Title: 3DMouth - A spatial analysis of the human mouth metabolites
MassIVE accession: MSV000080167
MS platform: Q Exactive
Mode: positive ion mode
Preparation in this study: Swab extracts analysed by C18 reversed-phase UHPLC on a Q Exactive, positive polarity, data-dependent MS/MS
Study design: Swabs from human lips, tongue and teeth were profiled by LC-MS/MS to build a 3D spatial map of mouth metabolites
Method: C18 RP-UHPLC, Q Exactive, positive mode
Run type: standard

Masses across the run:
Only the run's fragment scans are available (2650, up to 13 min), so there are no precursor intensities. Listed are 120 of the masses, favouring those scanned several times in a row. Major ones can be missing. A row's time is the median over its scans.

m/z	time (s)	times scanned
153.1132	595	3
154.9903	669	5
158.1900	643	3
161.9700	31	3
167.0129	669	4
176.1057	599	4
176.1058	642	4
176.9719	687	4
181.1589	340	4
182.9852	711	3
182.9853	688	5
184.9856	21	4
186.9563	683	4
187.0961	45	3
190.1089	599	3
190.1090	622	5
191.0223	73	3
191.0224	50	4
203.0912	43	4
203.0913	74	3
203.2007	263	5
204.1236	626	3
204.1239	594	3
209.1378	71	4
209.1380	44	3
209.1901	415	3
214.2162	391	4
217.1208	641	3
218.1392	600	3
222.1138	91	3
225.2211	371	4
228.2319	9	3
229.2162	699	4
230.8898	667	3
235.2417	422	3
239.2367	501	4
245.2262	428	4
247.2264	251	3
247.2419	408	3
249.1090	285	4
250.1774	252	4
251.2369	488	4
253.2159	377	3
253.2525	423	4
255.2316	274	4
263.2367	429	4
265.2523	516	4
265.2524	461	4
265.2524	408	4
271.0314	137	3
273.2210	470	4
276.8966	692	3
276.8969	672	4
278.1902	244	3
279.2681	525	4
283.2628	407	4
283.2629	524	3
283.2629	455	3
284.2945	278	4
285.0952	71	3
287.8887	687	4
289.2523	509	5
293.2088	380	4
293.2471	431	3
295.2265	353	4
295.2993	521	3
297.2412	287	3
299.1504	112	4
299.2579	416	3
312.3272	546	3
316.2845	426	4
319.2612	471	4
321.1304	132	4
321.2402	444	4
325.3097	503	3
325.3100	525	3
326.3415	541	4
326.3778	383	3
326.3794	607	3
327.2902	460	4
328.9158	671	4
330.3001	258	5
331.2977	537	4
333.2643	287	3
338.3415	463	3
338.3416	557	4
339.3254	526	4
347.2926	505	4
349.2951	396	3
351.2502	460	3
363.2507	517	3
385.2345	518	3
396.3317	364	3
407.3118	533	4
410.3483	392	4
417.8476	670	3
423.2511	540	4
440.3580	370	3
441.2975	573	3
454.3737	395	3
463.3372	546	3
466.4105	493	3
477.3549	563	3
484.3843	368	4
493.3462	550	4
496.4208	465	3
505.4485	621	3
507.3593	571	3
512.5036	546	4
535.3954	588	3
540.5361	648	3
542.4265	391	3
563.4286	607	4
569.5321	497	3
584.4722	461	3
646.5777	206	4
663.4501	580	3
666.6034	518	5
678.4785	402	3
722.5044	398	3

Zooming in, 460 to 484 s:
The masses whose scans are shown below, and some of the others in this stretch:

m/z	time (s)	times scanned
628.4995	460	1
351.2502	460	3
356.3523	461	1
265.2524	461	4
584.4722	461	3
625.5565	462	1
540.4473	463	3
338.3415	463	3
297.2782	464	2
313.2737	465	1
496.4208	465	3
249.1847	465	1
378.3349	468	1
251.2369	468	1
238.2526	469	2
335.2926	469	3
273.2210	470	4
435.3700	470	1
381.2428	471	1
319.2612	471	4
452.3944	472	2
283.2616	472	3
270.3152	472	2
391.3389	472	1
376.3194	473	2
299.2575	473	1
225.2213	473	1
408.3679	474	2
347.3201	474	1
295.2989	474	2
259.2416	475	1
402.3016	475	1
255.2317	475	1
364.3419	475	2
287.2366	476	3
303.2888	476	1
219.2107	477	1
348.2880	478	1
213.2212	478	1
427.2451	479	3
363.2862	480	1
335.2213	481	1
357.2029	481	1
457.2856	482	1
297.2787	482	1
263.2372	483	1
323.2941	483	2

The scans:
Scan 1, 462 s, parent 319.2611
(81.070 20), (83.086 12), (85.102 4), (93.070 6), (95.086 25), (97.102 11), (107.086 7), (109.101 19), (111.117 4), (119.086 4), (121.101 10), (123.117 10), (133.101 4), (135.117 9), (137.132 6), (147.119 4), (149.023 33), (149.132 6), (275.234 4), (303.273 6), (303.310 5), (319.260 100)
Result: Ion formula probably C19H36NaO2+. Estimated probability 0.81.
Peak formulas, by exact mass: 81.070: C6H9+ | 83.086: C6H11+ | 85.102: C6H13+ | 93.070: C7H9+ | 95.086: C7H11+ | 97.102: C7H13+ | 107.086: C8H11+ | 109.101: C8H13+ | 111.117: C8H15+ | 119.086: C9H11+ | 121.101: C9H13+ | 133.101: C10H13+ | 135.117: C10H15+ | 137.132: C10H17+ (loss of C9H19NaO2) | 149.132: C11H17+ | 275.234: C17H32NaO+ (loss of C2H4O) | 319.260: precursor

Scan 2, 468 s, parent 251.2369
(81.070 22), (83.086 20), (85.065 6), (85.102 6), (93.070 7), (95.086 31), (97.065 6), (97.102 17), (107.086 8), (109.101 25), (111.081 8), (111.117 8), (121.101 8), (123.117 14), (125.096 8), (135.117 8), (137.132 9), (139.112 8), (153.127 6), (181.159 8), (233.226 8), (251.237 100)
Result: Tentatively the lipid FA 16:1 methyl ester (C17H32O2, [M+H-H2O]+). Estimated probability 0.69.
Peak formulas, by exact mass: 81.070: C6H9+ (loss of C11H22O) | 83.086: C6H11+ (loss of C11H20O) | 85.065: C5H9O+ (loss of C12H22) | 85.102: C6H13+ (loss of C11H18O) | 93.070: C7H9+ (loss of C10H22O) | 95.086: C7H11+ (loss of C10H20O) | 97.065: C6H9O+ (loss of C11H22) | 97.102: C7H13+ (loss of C10H18O) | 107.086: C8H11+ (loss of C9H20O) | 109.101: C8H13+ (loss of C9H18O) | 111.081: C7H11O+ (loss of C10H20) | 111.117: C8H15+ (loss of C9H16O) | 121.101: C9H13+ (loss of C8H18O) | 125.096: C8H13O+ (loss of C9H18) | 135.117: C10H15+ (loss of C7H16O) | 137.132: C10H17+ (loss of C7H14O) | 139.112: C9H15O+ (loss of C8H16) | 153.127: C10H17O+ (loss of C7H14) | 181.159: C12H21O+ (loss of C5H10) | 233.226: C17H29+ (loss of H2O) | 251.237: precursor

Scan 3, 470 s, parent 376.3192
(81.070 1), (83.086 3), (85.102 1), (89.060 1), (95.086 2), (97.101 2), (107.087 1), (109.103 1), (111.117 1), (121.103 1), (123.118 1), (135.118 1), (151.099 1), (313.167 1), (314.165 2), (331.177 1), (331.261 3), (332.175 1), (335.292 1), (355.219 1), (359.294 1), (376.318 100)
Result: Neutral losses: NH3 to 359.294. Low-mass fragments fit 111.117 C8H15+, 97.101 C7H13+, 95.086 C7H11+, 89.060 C4H9O2+, 85.102 C6H13+, 83.086 C6H11+, 81.070 C6H9+. No confident formula. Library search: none.

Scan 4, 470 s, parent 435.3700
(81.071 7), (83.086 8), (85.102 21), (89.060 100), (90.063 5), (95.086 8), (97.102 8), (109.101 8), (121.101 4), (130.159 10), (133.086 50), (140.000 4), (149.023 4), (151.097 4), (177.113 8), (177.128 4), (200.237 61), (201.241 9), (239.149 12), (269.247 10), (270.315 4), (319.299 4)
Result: C24H51O6+; most likely C24H50O6 as [M+H]+. No structure assigned. Estimated probability 0.90. Class: Organooxygen compounds.
Structure candidates for C24H50O6 [M+H]+, most likely first: CCCCCCCCCCCCCCOCCOCCOCCOCCOCCO, p=0.52 | none of these, p=0.48
Peak formulas, by exact mass: 81.071: C6H9+ | 83.086: C6H11+ | 85.102: C6H13+ | 95.086: C7H11+ | 97.102: C7H13+ | 109.101: C8H13+ | 239.149: C10H23O6+ (loss of C14H28) | 319.299: C22H39O+

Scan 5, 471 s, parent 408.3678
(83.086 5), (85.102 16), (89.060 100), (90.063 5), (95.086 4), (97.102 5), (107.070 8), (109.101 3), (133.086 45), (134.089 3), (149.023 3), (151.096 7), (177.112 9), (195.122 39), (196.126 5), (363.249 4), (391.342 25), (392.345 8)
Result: [M+NH4]+ of C22H46O5; a weak lead is 2-[2-[2-(2-tetradecoxyethoxy)ethoxy]ethoxy]ethanol, CCCCCCCCCCCCCCOCCOCCOCCOCCO or something close to it. Estimated probability 0.69. Class: Organooxygen compounds.
Peak formulas, by exact mass: 83.086: C6H11+ | 85.102: C6H13+ | 97.102: C7H13+ | 107.070: C4H11O3+ | 151.096: C6H15O4+ | 195.122: C8H19O5+ | 391.342: C22H47O5+ (loss of NH3)

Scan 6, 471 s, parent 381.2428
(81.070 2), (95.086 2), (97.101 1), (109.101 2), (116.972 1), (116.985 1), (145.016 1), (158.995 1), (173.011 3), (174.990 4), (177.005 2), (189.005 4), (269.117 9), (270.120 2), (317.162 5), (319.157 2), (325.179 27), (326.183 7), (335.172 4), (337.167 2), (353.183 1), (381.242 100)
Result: Ion formula probably C25H33O3+. Estimated probability 0.69.
Peak formulas, by exact mass: 81.070: C6H9+ | 95.086: C7H11+ | 97.101: C7H13+ | 109.101: C8H13+ | 269.117: C17H17O3+ (loss of C8H16) | 325.179: C21H25O3+ (loss of C4H8) | 381.242: precursor

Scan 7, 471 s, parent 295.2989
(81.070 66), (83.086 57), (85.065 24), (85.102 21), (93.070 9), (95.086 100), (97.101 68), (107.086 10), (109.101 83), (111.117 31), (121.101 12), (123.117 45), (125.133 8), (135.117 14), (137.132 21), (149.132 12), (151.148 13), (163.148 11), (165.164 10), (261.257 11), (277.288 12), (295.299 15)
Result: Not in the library, but it fragments like Lactobacillic acid (CCCCCCC1CC1CCCCCCCCCC(=O)O) offset by -1.9793 = +CH2 -O. So [M+H]+ of C20H38O. The formula is firmer than the structure.
Peak formulas, by exact mass: 81.070: C6H9+ | 83.086: C6H11+ | 85.065: C5H9O+ | 85.102: C6H13+ | 93.070: C7H9+ | 95.086: C7H11+ | 97.101: C7H13+ (loss of C13H26O) | 107.086: C8H11+ | 109.101: C8H13+ (loss of C12H26O) | 111.117: C8H15+ (loss of C12H24O) | 121.101: C9H13+ | 125.133: C9H17+ (loss of C11H22O) | 135.117: C10H15+ | 137.132: C10H17+ (loss of C10H22O) | 149.132: C11H17+ | 151.148: C11H19+ (loss of C9H20O) | 165.164: C12H21+ (loss of C8H18O) | 261.257: C19H33+ | 277.288: C20H37+ (loss of H2O) | 295.299: precursor

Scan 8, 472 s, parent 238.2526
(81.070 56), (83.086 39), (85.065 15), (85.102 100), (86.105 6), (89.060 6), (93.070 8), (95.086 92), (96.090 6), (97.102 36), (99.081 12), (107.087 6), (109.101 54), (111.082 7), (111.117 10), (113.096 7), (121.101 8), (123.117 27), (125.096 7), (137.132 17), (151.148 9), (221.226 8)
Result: The ion is C16H32N+. Possibly formed in the source. Estimated probability 0.96.
Peak formulas, by exact mass: 81.070: C6H9+ (loss of C10H23N) | 83.086: C6H11+ (loss of C10H21N) | 85.102: C6H13+ (loss of C10H19N) | 93.070: C7H9+ | 95.086: C7H11+ (loss of C9H21N) | 97.102: C7H13+ (loss of C9H19N) | 109.101: C8H13+ (loss of C8H19N) | 111.117: C8H15+ (loss of C8H17N) | 121.101: C9H13+ | 137.132: C10H17+ (loss of C6H15N) | 151.148: C11H19+ (loss of C5H13N) | 221.226: C16H29+ (loss of NH3)

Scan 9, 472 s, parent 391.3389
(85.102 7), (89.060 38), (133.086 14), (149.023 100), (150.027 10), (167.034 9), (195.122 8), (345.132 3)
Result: Low-mass fragments fit 133.086 C6H13O3+, 89.060 C4H9O2+, 85.102 C6H13+. No confident formula. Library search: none.

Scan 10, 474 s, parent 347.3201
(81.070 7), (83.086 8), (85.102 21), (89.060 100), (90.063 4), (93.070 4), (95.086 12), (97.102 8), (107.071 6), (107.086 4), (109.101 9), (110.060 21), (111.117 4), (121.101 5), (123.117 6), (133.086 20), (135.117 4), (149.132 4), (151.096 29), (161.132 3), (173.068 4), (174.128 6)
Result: Low-mass fragments fit 133.086 C6H13O3+, 121.101 C9H13+, 110.060 C6H8NO+, 109.101 C8H13+, 107.071 C4H11O3+, 97.102 C7H13+, 95.086 C7H11+, 89.060 C4H9O2+, 85.102 C6H13+, 83.086 C6H11+, 81.070 C6H9+. No confident formula. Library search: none.

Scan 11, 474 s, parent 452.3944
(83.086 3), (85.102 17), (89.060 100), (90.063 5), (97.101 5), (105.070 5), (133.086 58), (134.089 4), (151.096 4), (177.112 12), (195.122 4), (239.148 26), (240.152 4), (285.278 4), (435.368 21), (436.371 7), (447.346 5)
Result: [M+NH4]+ of C24H50O6; a weak lead is CCCCCCCCCCCCCCOCCOCCOCCOCCOCCO or something close to it. Estimated probability 0.55. Class: Organooxygen compounds.
Peak formulas, by exact mass: 85.102: C6H13+ | 97.101: C7H13+ | 105.070: C8H9+ | 151.096: C6H15O4+ | 239.148: C10H23O6+ | 435.368: C24H51O6+ (loss of NH3)

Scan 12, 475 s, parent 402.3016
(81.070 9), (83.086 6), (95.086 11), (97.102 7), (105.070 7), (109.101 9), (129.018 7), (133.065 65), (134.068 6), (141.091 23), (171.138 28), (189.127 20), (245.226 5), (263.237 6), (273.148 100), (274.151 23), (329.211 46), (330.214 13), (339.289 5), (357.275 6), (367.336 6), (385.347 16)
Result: Low-mass fragments fit 109.101 C8H13+, 105.070 C8H9+, 97.102 C7H13+, 95.086 C7H11+, 83.086 C6H11+, 81.070 C6H9+. Tentative formulas, best first: C25H40NO3+ 0.44. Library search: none.

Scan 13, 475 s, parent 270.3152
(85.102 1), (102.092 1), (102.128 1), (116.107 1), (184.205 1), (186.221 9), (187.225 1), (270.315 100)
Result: The ion is C18H40N+. Estimated probability 1.00.
Peak formulas, by exact mass: 85.102: C6H13+ (loss of C12H27N) | 102.128: C6H16N+ (loss of C12H24) | 186.221: C12H28N+ (loss of C6H12) | 270.315: precursor

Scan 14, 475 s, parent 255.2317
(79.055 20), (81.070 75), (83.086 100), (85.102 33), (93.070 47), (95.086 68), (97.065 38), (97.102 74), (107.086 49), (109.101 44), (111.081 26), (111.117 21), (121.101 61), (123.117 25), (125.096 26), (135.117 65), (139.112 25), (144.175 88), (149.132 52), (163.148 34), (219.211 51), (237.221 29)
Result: The ion is C16H31O2+. Estimated probability 1.00. Class: Fatty Acyls.
Peak formulas, by exact mass: 79.055: C6H7+ | 81.070: C6H9+ (loss of C10H22O2) | 83.086: C6H11+ (loss of C10H20O2) | 85.102: C6H13+ (loss of C10H18O2) | 93.070: C7H9+ | 95.086: C7H11+ (loss of C9H20O2) | 97.065: C6H9O+ (loss of C10H22O) | 97.102: C7H13+ (loss of C9H18O2) | 107.086: C8H11+ | 109.101: C8H13+ (loss of C8H18O2) | 111.081: C7H11O+ (loss of C9H20O) | 111.117: C8H15+ (loss of C8H16O2) | 121.101: C9H13+ | 125.096: C8H13O+ (loss of C8H18O) | 135.117: C10H15+ | 139.112: C9H15O+ (loss of C7H16O) | 219.211: C16H27+ (loss of 2 H2O) | 237.221: C16H29O+ (loss of H2O)

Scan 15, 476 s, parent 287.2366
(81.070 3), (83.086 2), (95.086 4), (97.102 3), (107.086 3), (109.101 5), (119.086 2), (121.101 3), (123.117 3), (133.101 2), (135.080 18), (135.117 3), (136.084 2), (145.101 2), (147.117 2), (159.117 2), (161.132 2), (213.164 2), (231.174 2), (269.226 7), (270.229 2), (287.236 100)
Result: The ion is C20H31O+. Estimated probability 1.00.
Peak formulas, by exact mass: 81.070: C6H9+ | 83.086: C6H11+ | 95.086: C7H11+ (loss of C13H20O) | 97.102: C7H13+ (loss of C13H18O) | 107.086: C8H11+ (loss of C12H20O) | 109.101: C8H13+ (loss of C12H18O) | 119.086: C9H11+ (loss of C11H20O) | 121.101: C9H13+ (loss of C11H18O) | 133.101: C10H13+ (loss of C10H18O) | 135.080: C9H11O+ (loss of C11H20) | 135.117: C10H15+ (loss of C10H16O) | 145.101: C11H13+ (loss of C9H18O) | 147.117: C11H15+ (loss of C9H16O) | 159.117: C12H15+ (loss of C8H16O) | 161.132: C12H17+ (loss of C8H14O) | 213.164: C16H21+ (loss of C4H10O) | 231.174: C16H23O+ (loss of C4H8) | 269.226: C20H29+ (loss of H2O) | 287.236: precursor

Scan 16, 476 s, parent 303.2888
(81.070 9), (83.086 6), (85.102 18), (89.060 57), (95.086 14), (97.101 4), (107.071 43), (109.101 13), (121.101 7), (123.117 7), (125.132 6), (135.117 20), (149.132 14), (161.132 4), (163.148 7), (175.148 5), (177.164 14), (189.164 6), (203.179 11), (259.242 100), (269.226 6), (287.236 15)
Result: Low-mass fragments fit 107.071 C4H11O3+, 95.086 C7H11+, 89.060 C4H9O2+, 85.102 C6H13+, 83.086 C6H11+, 81.070 C6H9+. No confident formula. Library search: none.

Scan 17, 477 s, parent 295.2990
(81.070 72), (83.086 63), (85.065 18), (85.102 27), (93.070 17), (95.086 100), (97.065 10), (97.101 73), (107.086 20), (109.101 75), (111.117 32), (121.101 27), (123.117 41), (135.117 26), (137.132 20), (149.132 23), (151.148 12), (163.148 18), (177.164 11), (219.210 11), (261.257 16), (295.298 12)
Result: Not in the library, but it fragments like Lactobacillic acid (CCCCCCC1CC1CCCCCCCCCC(=O)O) offset by -1.9793 = +CH2 -O. Ion C20H39O+, neutral C20H38O. The link is tentative.
Peak formulas, by exact mass: 81.070: C6H9+ | 83.086: C6H11+ | 85.065: C5H9O+ | 85.102: C6H13+ | 93.070: C7H9+ | 95.086: C7H11+ | 97.065: C6H9O+ (loss of C14H30) | 97.101: C7H13+ (loss of C13H26O) | 107.086: C8H11+ | 109.101: C8H13+ (loss of C12H26O) | 111.117: C8H15+ (loss of C12H24O) | 121.101: C9H13+ | 135.117: C10H15+ | 137.132: C10H17+ (loss of C10H22O) | 149.132: C11H17+ | 151.148: C11H19+ (loss of C9H20O) | 295.298: precursor

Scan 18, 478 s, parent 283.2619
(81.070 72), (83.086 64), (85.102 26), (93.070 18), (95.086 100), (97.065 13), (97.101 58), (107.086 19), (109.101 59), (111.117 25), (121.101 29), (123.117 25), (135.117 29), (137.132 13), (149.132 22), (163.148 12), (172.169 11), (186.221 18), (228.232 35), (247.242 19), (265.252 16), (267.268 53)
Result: [M+H]+ of C18H34O2. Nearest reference: FA 18:1; the fit is partial. Belongs to fatty acid.
Peak formulas, by exact mass: 81.070: C6H9+ | 83.086: C6H11+ | 85.102: C6H13+ (loss of C12H22O2) | 93.070: C7H9+ | 95.086: C7H11+ (loss of C11H24O2) | 97.065: C6H9O+ (loss of C12H26O) | 97.101: C7H13+ (loss of C11H22O2) | 107.086: C8H11+ | 109.101: C8H13+ (loss of C10H22O2) | 111.117: C8H15+ (loss of C10H20O2) | 121.101: C9H13+ | 135.117: C10H15+ | 137.132: C10H17+ (loss of C8H18O2) | 149.132: C11H17+ | 247.242: C18H31+ (loss of 2 H2O) | 265.252: C18H33O+ (loss of H2O)

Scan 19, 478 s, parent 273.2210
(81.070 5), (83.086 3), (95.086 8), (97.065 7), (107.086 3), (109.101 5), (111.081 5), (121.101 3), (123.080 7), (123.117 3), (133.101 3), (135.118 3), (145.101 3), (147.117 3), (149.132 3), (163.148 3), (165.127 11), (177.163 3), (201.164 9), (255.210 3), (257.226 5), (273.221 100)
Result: C19H29O+; most likely C19H28O as [M+H]+. No structure assigned. Estimated probability 0.90.
Peak formulas, by exact mass: 81.070: C6H9+ (loss of C13H20O) | 83.086: C6H11+ (loss of C13H18O) | 95.086: C7H11+ (loss of C12H18O) | 97.065: C6H9O+ (loss of C13H20) | 107.086: C8H11+ (loss of C11H18O) | 109.101: C8H13+ (loss of C11H16O) | 111.081: C7H11O+ (loss of C12H18) | 121.101: C9H13+ (loss of C10H16O) | 123.080: C8H11O+ (loss of C11H18) | 133.101: C10H13+ (loss of C9H16O) | 145.101: C11H13+ (loss of C8H16O) | 147.117: C11H15+ (loss of C8H14O) | 149.132: C11H17+ (loss of C8H12O) | 163.148: C12H19+ (loss of C7H10O) | 165.127: C11H17O+ (loss of C8H12) | 177.163: C13H21+ (loss of C6H8O) | 201.164: C15H21+ (loss of C4H8O) | 255.210: C19H27+ (loss of H2O) | 273.221: precursor

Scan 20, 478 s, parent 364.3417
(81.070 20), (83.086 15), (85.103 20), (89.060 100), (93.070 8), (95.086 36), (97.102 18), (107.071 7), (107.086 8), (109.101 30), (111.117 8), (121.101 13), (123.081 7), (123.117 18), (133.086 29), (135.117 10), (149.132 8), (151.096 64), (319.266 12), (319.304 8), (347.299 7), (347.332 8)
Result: Ion formula probably C20H46NO4+. Estimated probability 0.72.
Structure candidates for C20H42O4 [M+NH4]+, most likely first: 2-[2-(2-tetradecoxyethoxy)ethoxy]ethanol, CCCCCCCCCCCCCCOCCOCCOCCO, p=0.44 | 2-[2-(2-tetradecan-2-yloxyethoxy)ethoxy]ethanol, CCCCCCCCCCCCC(C)OCCOCCOCCO, p=0.06 | none of these, p=0.50
Peak formulas, by exact mass: 81.070: C6H9+ | 83.086: C6H11+ | 93.070: C7H9+ | 95.086: C7H11+ | 97.102: C7H13+ | 107.071: C4H11O3+ | 107.086: C8H11+ | 109.101: C8H13+ | 111.117: C8H15+ | 121.101: C9H13+ | 123.081: C8H11O+ | 135.117: C10H15+ | 149.132: C11H17+ | 151.096: C6H15O4+

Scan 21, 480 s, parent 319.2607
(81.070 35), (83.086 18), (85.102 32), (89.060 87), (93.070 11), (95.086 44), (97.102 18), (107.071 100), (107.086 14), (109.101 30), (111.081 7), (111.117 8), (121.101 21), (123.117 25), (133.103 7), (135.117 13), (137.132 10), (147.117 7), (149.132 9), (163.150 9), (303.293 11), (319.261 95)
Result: Ion formula probably C19H36NaO2+. A better scan would help confirm this. Estimated probability 0.77.
Peak formulas, by exact mass: 81.070: C6H9+ | 83.086: C6H11+ | 85.102: C6H13+ | 93.070: C7H9+ | 95.086: C7H11+ | 97.102: C7H13+ | 107.086: C8H11+ | 109.101: C8H13+ | 111.081: C7H11O+ | 111.117: C8H15+ | 121.101: C9H13+ | 135.117: C10H15+ | 137.132: C10H17+ (loss of C9H19NaO2) | 147.117: C11H15+ | 149.132: C11H17+ | 319.261: precursor

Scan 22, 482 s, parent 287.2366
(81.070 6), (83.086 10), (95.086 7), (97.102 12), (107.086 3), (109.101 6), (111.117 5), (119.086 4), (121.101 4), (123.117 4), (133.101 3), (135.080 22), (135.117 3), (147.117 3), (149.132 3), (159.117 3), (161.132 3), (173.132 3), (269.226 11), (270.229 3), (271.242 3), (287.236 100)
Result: The ion is C20H31O+. Estimated probability 1.00.
Peak formulas, by exact mass: 81.070: C6H9+ | 83.086: C6H11+ | 95.086: C7H11+ (loss of C13H20O) | 97.102: C7H13+ (loss of C13H18O) | 107.086: C8H11+ (loss of C12H20O) | 109.101: C8H13+ (loss of C12H18O) | 111.117: C8H15+ (loss of C12H16O) | 119.086: C9H11+ (loss of C11H20O) | 121.101: C9H13+ (loss of C11H18O) | 133.101: C10H13+ (loss of C10H18O) | 135.080: C9H11O+ (loss of C11H20) | 135.117: C10H15+ (loss of C10H16O) | 147.117: C11H15+ (loss of C9H16O) | 149.132: C11H17+ (loss of C9H14O) | 159.117: C12H15+ (loss of C8H16O) | 161.132: C12H17+ (loss of C8H14O) | 173.132: C13H17+ (loss of C7H14O) | 269.226: C20H29+ (loss of H2O) | 287.236: precursor

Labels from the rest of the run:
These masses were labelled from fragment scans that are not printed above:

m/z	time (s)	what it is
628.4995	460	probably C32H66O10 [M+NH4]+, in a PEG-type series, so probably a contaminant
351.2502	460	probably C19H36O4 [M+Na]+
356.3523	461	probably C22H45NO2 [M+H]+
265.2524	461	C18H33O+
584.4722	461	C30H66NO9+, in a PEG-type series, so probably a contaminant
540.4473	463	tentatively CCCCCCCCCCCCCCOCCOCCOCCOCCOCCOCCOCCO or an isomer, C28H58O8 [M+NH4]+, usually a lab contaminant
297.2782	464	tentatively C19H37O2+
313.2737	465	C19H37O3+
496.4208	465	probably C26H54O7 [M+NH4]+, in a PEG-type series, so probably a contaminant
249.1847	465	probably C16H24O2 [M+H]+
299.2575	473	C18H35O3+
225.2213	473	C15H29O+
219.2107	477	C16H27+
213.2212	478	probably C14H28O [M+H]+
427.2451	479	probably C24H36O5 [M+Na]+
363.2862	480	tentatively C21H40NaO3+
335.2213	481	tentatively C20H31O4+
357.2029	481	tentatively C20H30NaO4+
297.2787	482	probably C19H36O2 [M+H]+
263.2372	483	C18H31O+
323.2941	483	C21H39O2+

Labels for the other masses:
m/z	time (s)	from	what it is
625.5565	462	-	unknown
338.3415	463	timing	probably [M+H-H2O]+ of the molecule that gives 356.3523 (C22H45NO2)
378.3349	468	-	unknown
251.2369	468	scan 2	tentatively FA 16:1 methyl ester, C17H32O2 [M+H-H2O]+
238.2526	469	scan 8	C16H32N+
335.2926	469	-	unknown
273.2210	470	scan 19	probably C19H28O [M+H]+
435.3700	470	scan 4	probably C24H50O6 [M+H]+
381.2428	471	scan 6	tentatively C25H33O3+
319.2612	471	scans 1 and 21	tentatively C19H36NaO2+
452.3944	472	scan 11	tentatively CCCCCCCCCCCCCCOCCOCCOCCOCCOCCO or an isomer, C24H50O6 [M+NH4]+, usually a lab contaminant
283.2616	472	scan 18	tentatively FA 18:1 or an isomer, C18H34O2 [M+H]+
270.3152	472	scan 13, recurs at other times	C18H40N+ (perhaps background, or a peak's tail)
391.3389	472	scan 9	unknown
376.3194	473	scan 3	unknown
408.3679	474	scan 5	tentatively 2-[2-[2-(2-tetradecoxyethoxy)ethoxy]ethoxy]ethanol or an isomer, C22H46O5 [M+NH4]+, usually a lab contaminant
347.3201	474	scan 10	unknown
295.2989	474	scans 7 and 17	probably C20H38O [M+H]+
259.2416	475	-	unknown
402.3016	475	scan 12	unknown
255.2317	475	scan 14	C16H31O2+
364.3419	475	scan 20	tentatively C20H46NO4+, in a PEG-type series, so probably a contaminant
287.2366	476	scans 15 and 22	C20H31O+
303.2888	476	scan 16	unknown
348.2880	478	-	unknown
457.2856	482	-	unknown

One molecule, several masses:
- At 461 s, 2 masses probably come from one molecule, C22H45NO2: 356.3523 [M+H]+ and 338.3415 [M+H-H2O]+.